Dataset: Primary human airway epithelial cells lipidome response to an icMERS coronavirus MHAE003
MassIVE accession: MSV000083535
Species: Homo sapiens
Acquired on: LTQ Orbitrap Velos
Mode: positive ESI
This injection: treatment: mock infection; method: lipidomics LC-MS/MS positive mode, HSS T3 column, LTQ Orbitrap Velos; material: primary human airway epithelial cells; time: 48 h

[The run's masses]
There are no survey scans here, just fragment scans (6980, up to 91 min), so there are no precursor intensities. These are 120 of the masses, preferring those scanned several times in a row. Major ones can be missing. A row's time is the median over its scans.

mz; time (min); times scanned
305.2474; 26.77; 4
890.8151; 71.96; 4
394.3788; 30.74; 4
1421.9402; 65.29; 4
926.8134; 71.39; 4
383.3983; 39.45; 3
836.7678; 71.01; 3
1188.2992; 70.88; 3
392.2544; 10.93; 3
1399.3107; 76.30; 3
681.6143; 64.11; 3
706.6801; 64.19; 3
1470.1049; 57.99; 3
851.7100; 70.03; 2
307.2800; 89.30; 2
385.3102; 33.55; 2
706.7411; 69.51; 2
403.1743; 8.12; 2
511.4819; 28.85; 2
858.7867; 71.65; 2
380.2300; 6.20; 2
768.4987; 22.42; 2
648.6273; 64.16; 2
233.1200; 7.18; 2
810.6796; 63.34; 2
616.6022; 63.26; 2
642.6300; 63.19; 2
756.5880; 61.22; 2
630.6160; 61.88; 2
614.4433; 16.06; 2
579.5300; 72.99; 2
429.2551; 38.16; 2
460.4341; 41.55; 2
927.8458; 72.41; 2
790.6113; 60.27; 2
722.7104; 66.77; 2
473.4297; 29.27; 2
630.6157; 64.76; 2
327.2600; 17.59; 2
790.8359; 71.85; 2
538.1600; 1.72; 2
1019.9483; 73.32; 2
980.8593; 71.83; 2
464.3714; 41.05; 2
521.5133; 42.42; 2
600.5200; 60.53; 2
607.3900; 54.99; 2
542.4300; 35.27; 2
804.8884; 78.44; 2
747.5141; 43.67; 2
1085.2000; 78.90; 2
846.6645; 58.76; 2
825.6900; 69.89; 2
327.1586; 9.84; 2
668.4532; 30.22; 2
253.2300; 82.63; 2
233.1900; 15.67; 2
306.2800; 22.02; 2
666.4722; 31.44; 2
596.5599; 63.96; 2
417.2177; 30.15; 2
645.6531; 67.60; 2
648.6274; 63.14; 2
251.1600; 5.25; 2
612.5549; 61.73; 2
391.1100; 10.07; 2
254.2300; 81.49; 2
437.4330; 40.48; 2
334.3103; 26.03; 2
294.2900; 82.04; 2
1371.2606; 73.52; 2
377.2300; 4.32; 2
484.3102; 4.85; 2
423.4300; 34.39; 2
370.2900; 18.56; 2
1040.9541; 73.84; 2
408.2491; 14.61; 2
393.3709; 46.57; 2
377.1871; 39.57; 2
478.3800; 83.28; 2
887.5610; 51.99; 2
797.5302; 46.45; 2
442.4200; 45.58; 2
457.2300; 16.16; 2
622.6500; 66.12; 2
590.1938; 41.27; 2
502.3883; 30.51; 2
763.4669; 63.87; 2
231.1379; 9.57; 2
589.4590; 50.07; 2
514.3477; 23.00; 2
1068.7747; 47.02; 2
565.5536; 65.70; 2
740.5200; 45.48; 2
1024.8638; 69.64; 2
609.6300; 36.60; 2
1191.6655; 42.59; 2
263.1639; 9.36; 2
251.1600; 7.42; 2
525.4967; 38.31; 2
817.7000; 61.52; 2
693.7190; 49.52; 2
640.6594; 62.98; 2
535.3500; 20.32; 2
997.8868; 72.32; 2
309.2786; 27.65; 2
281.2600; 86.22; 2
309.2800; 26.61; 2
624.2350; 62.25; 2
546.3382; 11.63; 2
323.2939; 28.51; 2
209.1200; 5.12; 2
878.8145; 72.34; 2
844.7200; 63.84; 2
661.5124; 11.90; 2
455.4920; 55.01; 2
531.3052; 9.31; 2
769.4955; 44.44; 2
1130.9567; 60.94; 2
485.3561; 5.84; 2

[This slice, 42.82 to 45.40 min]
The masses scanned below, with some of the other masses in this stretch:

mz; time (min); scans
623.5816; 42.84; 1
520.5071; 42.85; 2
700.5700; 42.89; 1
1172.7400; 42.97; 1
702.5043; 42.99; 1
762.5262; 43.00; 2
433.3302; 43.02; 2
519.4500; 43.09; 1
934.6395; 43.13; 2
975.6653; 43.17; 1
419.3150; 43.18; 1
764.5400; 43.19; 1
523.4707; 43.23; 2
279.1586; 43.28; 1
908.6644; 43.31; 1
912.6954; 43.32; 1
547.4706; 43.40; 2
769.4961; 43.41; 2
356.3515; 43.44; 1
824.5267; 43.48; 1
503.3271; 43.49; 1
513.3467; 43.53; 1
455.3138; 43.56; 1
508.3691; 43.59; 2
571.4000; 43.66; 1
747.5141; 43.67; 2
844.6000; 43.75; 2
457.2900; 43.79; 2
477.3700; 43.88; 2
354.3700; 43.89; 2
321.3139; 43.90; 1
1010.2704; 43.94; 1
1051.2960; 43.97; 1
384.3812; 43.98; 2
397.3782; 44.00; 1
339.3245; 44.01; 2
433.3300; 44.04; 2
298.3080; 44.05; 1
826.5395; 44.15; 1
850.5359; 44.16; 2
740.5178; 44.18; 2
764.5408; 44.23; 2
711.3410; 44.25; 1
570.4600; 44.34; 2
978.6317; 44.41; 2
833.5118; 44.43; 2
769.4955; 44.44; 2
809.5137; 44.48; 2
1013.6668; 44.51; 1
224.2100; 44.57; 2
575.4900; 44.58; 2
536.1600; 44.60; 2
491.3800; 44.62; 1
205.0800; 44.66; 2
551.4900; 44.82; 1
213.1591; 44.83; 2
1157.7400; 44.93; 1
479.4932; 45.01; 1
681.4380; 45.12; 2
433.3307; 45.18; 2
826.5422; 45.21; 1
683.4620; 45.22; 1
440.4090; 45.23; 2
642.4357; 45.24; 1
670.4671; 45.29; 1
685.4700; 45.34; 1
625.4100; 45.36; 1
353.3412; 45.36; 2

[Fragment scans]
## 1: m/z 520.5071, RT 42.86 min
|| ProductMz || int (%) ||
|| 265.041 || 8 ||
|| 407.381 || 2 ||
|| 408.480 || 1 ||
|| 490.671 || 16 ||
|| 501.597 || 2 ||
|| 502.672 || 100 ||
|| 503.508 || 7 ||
Composition C34H66NO2+; not identified further. This scan alone may not settle the call. Much of the strong signal is not assigned to this ion.

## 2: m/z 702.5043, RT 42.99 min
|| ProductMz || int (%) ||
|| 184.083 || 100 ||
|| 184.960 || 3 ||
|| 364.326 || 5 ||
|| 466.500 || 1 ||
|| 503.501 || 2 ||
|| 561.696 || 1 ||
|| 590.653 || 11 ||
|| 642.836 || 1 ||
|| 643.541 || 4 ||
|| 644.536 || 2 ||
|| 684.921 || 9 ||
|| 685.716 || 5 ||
Ranked ion formulas (unconfirmed): C38H73NO8P+ 0.30.

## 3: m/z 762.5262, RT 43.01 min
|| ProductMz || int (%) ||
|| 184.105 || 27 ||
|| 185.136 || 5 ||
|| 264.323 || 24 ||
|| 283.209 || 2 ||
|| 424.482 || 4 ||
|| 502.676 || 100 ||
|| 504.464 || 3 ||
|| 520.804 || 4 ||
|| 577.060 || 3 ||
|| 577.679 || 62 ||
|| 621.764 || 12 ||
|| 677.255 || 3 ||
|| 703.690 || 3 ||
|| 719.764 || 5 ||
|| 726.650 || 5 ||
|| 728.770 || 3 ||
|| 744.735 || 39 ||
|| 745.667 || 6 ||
Composition C40H77NO10P+; not identified further. This scan alone may not settle the call. Much of the strong signal is not assigned to this ion.

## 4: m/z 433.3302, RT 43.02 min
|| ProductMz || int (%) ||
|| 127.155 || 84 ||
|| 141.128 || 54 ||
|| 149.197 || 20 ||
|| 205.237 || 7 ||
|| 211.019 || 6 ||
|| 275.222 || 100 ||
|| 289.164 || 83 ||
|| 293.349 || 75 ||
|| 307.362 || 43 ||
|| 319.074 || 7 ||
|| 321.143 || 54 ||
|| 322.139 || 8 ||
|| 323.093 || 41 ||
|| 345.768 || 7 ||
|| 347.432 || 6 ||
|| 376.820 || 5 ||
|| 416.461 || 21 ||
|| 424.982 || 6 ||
Peaks explained: 275.222 C15H31O4+, 141.128 C9H17O+. Tentative composition C27H45O4+. Much of the strong signal is not assigned to this ion.

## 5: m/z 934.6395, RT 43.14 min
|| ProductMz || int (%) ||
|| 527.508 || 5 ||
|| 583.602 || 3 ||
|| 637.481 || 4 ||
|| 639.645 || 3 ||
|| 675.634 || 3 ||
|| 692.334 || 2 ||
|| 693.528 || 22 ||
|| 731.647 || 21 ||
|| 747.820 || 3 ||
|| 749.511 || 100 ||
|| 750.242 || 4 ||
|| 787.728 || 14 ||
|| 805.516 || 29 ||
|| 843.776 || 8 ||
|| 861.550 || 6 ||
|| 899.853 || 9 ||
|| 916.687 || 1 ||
Tentative composition C56H88NO10+. This scan alone may not settle the call. Confidence 0.80.

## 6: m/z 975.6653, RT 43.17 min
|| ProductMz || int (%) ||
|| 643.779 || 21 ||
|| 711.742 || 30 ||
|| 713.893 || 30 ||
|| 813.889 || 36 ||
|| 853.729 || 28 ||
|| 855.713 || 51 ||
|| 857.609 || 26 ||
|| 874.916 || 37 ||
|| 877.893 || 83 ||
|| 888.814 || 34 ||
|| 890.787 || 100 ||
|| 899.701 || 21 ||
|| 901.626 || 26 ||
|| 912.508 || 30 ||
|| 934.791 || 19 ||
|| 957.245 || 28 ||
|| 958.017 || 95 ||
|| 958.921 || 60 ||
Tentative composition C58H91N2O10+. Another ion of the same compound would help confirm this. Much of the strong signal is not assigned to this ion.

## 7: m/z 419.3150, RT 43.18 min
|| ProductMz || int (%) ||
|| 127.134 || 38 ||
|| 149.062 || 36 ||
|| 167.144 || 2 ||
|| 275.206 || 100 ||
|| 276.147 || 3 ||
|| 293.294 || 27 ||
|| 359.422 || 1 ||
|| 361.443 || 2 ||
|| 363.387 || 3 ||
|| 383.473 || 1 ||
Composition C26H43O4+; not identified further. This scan alone may not settle the call. Much of the strong signal is not assigned to this ion.

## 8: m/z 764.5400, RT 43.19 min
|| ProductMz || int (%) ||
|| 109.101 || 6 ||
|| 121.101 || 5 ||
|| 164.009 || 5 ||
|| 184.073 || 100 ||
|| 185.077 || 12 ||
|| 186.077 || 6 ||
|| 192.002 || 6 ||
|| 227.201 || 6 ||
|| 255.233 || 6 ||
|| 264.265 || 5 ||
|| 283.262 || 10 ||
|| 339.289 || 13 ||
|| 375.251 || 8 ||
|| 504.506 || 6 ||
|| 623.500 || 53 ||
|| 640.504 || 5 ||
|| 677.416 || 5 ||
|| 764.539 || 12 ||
Assigned ions: 623.500 C34H72O7P+, 339.289 C21H39O3+, 184.073 C5H15NO4P+. Probably PS 34:0, C40H78NO10P, as [M+H]+. Confidence 0.85.

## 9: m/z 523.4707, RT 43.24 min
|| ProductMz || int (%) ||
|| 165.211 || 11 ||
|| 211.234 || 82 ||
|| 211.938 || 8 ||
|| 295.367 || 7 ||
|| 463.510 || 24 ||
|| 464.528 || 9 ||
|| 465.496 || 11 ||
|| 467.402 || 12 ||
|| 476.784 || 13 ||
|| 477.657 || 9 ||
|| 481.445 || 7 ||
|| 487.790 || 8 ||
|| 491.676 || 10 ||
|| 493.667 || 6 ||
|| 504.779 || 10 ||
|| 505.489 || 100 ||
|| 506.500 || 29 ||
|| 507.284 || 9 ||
Composition C33H63O4+; not identified further. This scan alone may not settle the call.

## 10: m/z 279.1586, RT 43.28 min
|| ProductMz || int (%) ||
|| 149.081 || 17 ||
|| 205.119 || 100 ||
Composition C16H23O4+; not identified further. This scan alone may not settle the call. Much of the strong signal is not assigned to this ion.

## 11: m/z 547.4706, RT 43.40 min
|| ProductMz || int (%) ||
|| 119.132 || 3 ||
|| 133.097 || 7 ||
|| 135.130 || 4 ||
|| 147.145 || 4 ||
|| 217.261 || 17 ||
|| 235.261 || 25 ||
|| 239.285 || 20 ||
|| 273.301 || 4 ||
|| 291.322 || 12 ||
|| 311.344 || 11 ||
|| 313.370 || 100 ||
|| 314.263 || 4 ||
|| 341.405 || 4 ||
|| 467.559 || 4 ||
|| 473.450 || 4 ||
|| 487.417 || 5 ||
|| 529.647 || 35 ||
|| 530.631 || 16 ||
Composition C35H63O4+; not identified further. This scan alone may not settle the call.

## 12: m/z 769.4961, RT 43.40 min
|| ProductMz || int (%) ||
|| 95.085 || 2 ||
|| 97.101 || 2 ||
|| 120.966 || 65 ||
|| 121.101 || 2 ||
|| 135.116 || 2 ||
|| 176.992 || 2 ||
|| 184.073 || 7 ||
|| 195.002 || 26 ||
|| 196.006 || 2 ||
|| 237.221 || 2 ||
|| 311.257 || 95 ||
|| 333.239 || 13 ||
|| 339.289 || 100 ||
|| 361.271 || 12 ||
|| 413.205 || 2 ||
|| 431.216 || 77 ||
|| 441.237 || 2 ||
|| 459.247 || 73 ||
Tentative composition C40H75NaO10P+. Another ion of the same compound would help confirm this. Confidence 0.70.

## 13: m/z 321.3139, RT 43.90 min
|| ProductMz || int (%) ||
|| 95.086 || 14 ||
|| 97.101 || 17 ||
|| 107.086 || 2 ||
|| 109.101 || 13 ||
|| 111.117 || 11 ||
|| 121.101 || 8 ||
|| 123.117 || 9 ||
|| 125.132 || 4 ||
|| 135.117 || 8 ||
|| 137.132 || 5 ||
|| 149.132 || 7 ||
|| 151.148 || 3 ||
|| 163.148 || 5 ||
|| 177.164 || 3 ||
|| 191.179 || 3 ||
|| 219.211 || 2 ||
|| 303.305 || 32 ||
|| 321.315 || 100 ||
Peaks explained: 303.305 C22H39+, 97.101 C7H13+, 95.086 C7H11+. Composition C22H41O+; not identified further. Confidence 1.00. Class: Fatty Acyls.

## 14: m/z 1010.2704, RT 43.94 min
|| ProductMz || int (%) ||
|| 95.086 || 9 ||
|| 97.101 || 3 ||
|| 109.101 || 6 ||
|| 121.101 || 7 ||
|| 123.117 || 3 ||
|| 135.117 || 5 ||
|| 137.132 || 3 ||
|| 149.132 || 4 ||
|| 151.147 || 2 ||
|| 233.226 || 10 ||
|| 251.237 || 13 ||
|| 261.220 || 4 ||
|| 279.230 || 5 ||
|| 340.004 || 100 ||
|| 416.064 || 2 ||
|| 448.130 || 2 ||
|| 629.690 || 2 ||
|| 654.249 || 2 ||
By mass alone: 135.117 C10H15+, 121.101 C9H13+, 109.101 C8H13+, 95.086 C7H11+.

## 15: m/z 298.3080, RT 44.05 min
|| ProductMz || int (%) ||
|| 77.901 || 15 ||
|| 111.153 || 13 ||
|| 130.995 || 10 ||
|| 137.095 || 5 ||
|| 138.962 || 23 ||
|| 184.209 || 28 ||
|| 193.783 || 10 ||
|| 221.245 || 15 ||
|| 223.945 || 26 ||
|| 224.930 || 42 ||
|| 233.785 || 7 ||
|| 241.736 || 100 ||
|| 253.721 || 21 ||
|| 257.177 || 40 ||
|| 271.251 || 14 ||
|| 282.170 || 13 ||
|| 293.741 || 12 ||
Tentative composition C19H40NO+. This scan alone may not settle the call. Much of the strong signal is not assigned to this ion.

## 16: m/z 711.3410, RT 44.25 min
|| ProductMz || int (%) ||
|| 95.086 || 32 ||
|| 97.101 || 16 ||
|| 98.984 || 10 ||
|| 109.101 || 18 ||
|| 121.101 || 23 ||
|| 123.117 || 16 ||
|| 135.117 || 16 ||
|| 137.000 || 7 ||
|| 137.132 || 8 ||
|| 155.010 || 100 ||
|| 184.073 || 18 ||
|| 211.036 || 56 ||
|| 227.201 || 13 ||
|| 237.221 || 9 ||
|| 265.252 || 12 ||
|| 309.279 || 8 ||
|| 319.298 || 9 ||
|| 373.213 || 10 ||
By mass alone: 123.117 C9H15+, 121.101 C9H13+, 109.101 C8H13+, 97.101 C7H13+, 95.086 C7H11+.

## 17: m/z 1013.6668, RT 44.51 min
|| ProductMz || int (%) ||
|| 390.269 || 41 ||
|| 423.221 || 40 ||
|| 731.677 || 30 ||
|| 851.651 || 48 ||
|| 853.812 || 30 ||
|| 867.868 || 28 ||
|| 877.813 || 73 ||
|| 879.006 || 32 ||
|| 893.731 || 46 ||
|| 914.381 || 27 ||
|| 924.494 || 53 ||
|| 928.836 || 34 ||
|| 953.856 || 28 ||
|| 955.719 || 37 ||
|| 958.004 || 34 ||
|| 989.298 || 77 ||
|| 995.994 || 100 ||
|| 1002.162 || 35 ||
Tentative composition C50H97N2O18+. Another ion of the same compound would help confirm this. Much of the strong signal is not assigned to this ion.

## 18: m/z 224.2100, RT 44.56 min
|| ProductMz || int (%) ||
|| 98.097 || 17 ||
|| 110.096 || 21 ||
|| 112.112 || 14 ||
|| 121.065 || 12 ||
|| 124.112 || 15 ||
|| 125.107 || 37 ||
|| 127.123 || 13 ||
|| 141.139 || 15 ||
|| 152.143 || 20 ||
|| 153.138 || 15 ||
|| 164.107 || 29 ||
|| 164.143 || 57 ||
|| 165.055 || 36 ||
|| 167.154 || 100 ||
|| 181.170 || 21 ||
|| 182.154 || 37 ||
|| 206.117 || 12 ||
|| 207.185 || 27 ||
Tentative composition C13H26N3+. The call may need more than this one scan. Confidence 0.79.

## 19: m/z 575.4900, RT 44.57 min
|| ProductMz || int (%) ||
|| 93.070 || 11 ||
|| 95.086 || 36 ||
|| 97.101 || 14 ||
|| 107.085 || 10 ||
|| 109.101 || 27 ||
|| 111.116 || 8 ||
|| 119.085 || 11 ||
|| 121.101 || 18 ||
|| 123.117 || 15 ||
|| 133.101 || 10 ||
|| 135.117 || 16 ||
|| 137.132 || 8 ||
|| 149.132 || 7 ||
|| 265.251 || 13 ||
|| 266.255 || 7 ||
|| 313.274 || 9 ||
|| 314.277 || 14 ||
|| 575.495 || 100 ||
By mass alone: 135.117 C10H15+, 123.117 C9H15+, 121.101 C9H13+, 109.101 C8H13+, 95.086 C7H11+.

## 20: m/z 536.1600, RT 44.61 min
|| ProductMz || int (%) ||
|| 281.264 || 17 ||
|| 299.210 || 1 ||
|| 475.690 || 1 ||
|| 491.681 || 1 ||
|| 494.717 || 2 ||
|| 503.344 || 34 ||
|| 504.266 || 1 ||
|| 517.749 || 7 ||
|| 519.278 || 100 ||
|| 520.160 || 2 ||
Likely siloxane background ion. This scan alone may not settle the call. Confidence 0.93.

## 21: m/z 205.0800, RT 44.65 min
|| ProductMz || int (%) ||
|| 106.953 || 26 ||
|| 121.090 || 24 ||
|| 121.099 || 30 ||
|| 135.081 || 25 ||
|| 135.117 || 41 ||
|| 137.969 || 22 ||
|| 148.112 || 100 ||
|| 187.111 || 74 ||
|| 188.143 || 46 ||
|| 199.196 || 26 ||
Unknown.

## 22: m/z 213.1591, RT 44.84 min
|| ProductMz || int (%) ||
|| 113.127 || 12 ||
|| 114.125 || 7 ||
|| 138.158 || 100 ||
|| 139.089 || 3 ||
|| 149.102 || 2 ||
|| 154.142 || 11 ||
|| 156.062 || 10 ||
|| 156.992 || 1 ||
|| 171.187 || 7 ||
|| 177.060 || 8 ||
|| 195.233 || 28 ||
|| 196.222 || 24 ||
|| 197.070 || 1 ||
Composition C11H21N2O2+; not identified further. This scan alone may not settle the call. Much of the strong signal is not assigned to this ion.

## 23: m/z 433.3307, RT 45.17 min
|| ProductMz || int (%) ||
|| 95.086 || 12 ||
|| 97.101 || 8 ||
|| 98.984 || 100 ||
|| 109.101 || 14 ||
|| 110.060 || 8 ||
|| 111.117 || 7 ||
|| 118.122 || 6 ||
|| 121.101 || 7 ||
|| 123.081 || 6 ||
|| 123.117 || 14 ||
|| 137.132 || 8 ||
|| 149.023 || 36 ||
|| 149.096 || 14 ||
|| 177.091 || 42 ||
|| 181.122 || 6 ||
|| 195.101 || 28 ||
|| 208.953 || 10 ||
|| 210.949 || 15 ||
Tentative composition C27H45O4+. This scan alone may not settle the call. Confidence 0.76.

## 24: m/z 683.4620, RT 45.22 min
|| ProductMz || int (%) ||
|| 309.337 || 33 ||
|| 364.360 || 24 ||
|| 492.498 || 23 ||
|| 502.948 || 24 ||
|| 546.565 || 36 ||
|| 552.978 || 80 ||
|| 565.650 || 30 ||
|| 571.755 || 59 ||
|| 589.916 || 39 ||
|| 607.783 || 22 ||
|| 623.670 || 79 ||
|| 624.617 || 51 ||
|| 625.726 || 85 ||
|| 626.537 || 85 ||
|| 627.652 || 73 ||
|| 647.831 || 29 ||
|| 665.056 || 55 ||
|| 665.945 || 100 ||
Tentative composition C40H63N2O7+. Another ion of the same compound would help confirm this. Much of the strong signal is not assigned to this ion.

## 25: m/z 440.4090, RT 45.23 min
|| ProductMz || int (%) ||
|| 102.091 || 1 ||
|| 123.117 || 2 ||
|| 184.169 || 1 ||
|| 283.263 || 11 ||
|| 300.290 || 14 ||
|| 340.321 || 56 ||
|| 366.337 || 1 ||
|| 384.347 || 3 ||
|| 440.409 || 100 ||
Assigned product ions: 340.321 C21H42NO2+, 300.290 C18H38NO2+. Likely formula C27H53NO3 ([M+H]+, ion C27H54NO3+). Confidence 0.94.
Chance of each structure for C27H53NO3 [M+H]+:
  CCCCCCCCCCCCCCCC(=O)OCCN1C(C)(C)CC(O)CC1(C)C (in silico) (20%)
  something else (80%)

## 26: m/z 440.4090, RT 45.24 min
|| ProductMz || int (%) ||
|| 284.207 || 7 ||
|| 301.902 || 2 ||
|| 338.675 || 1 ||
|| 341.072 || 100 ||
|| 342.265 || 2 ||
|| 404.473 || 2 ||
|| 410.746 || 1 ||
Composition C27H54NO3+; not identified further. This scan alone may not settle the call. Much of the strong signal is not assigned to this ion.

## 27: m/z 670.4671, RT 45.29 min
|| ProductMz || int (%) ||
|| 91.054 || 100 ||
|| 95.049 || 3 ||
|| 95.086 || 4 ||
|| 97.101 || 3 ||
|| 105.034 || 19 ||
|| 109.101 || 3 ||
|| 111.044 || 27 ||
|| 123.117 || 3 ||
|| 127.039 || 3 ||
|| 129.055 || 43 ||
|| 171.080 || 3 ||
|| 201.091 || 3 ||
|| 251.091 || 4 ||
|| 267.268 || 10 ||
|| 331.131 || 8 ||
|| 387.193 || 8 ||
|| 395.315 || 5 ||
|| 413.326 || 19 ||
Ranked ion formulas (unconfirmed): C40H64NO7+ 0.39. By mass alone: 91.054 C7H7+.

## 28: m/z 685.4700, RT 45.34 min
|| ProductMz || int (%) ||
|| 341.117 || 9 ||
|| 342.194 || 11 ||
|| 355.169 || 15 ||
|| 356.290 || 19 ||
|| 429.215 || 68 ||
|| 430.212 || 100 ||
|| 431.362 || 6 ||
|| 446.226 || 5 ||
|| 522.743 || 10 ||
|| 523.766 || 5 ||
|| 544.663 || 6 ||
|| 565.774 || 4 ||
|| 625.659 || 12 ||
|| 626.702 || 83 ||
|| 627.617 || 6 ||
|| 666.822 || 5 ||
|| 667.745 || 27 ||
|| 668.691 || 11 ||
Likely siloxane background ion. This scan alone may not settle the call. Confidence 0.93.

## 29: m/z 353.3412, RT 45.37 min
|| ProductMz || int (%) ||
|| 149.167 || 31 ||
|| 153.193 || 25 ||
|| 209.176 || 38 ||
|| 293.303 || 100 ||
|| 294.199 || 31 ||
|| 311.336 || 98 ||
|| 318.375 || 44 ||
Composition C23H45O2+; not identified further. This scan alone may not settle the call. Much of the strong signal is not assigned to this ion.

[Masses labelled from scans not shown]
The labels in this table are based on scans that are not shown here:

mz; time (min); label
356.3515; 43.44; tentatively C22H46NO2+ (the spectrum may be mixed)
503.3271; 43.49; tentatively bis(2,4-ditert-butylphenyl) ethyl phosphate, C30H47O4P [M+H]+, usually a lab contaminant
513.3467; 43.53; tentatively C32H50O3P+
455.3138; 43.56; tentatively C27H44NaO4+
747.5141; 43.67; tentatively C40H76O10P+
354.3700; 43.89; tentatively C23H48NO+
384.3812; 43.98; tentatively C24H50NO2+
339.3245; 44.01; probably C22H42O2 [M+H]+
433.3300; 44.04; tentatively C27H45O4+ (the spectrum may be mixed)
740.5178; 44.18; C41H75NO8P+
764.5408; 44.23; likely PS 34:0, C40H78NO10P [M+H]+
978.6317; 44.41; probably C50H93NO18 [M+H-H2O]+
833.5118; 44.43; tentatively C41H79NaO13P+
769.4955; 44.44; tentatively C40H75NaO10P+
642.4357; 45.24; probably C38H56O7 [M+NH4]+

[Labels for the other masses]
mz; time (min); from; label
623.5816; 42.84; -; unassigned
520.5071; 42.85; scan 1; probably C34H66NO2+ (the spectrum may be mixed)
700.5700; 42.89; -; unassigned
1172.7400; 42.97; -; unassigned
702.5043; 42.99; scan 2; unassigned
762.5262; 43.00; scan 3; probably C40H77NO10P+ (the spectrum may be mixed)
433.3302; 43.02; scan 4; tentatively C27H45O4+ (the spectrum may be mixed)
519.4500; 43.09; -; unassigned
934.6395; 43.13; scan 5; tentatively C56H88NO10+
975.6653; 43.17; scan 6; tentatively C58H91N2O10+ (the spectrum may be mixed)
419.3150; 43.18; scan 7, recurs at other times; probably C26H43O4+ (the spectrum may be mixed) (perhaps background, or a peak's tail)
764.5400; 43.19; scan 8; likely PS 34:0, C40H78NO10P [M+H]+
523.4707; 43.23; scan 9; probably C33H63O4+
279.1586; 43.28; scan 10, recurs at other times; probably C16H23O4+ (the spectrum may be mixed) (perhaps background, or a peak's tail)
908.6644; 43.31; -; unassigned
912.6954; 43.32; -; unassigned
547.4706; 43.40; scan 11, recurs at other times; probably C35H63O4+ (perhaps background, or a peak's tail)
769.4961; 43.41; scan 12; tentatively C40H75NaO10P+
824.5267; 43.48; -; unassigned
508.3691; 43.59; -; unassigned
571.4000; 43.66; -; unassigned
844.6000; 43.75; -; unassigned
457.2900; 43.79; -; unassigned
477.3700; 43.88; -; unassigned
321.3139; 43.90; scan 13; C22H41O+
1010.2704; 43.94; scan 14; unassigned
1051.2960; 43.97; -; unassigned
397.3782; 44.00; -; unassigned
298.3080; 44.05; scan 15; tentatively C19H40NO+ (the spectrum may be mixed)
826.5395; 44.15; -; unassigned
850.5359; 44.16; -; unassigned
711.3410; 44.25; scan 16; unassigned
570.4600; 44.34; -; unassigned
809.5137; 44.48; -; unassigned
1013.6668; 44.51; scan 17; tentatively C50H97N2O18+ (the spectrum may be mixed)
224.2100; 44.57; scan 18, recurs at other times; tentatively C13H26N3+ (perhaps background, or a peak's tail)
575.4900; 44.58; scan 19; unassigned
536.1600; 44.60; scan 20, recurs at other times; probably a siloxane background ion (perhaps background, or a peak's tail)
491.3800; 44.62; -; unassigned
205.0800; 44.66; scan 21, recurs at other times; unassigned (perhaps background, or a peak's tail)
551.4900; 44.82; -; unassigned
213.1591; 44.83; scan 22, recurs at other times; probably C11H21N2O2+ (the spectrum may be mixed) (perhaps background, or a peak's tail)
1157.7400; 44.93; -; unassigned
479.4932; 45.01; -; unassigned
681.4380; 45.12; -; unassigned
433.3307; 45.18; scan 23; tentatively C27H45O4+
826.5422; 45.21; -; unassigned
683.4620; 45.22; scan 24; tentatively C40H63N2O7+ (the spectrum may be mixed)
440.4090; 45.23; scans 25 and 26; probably C27H53NO3 [M+H]+
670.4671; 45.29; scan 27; unassigned
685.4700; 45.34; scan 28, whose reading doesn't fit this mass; unassigned
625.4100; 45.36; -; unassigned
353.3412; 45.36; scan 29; probably C23H45O2+ (the spectrum may be mixed)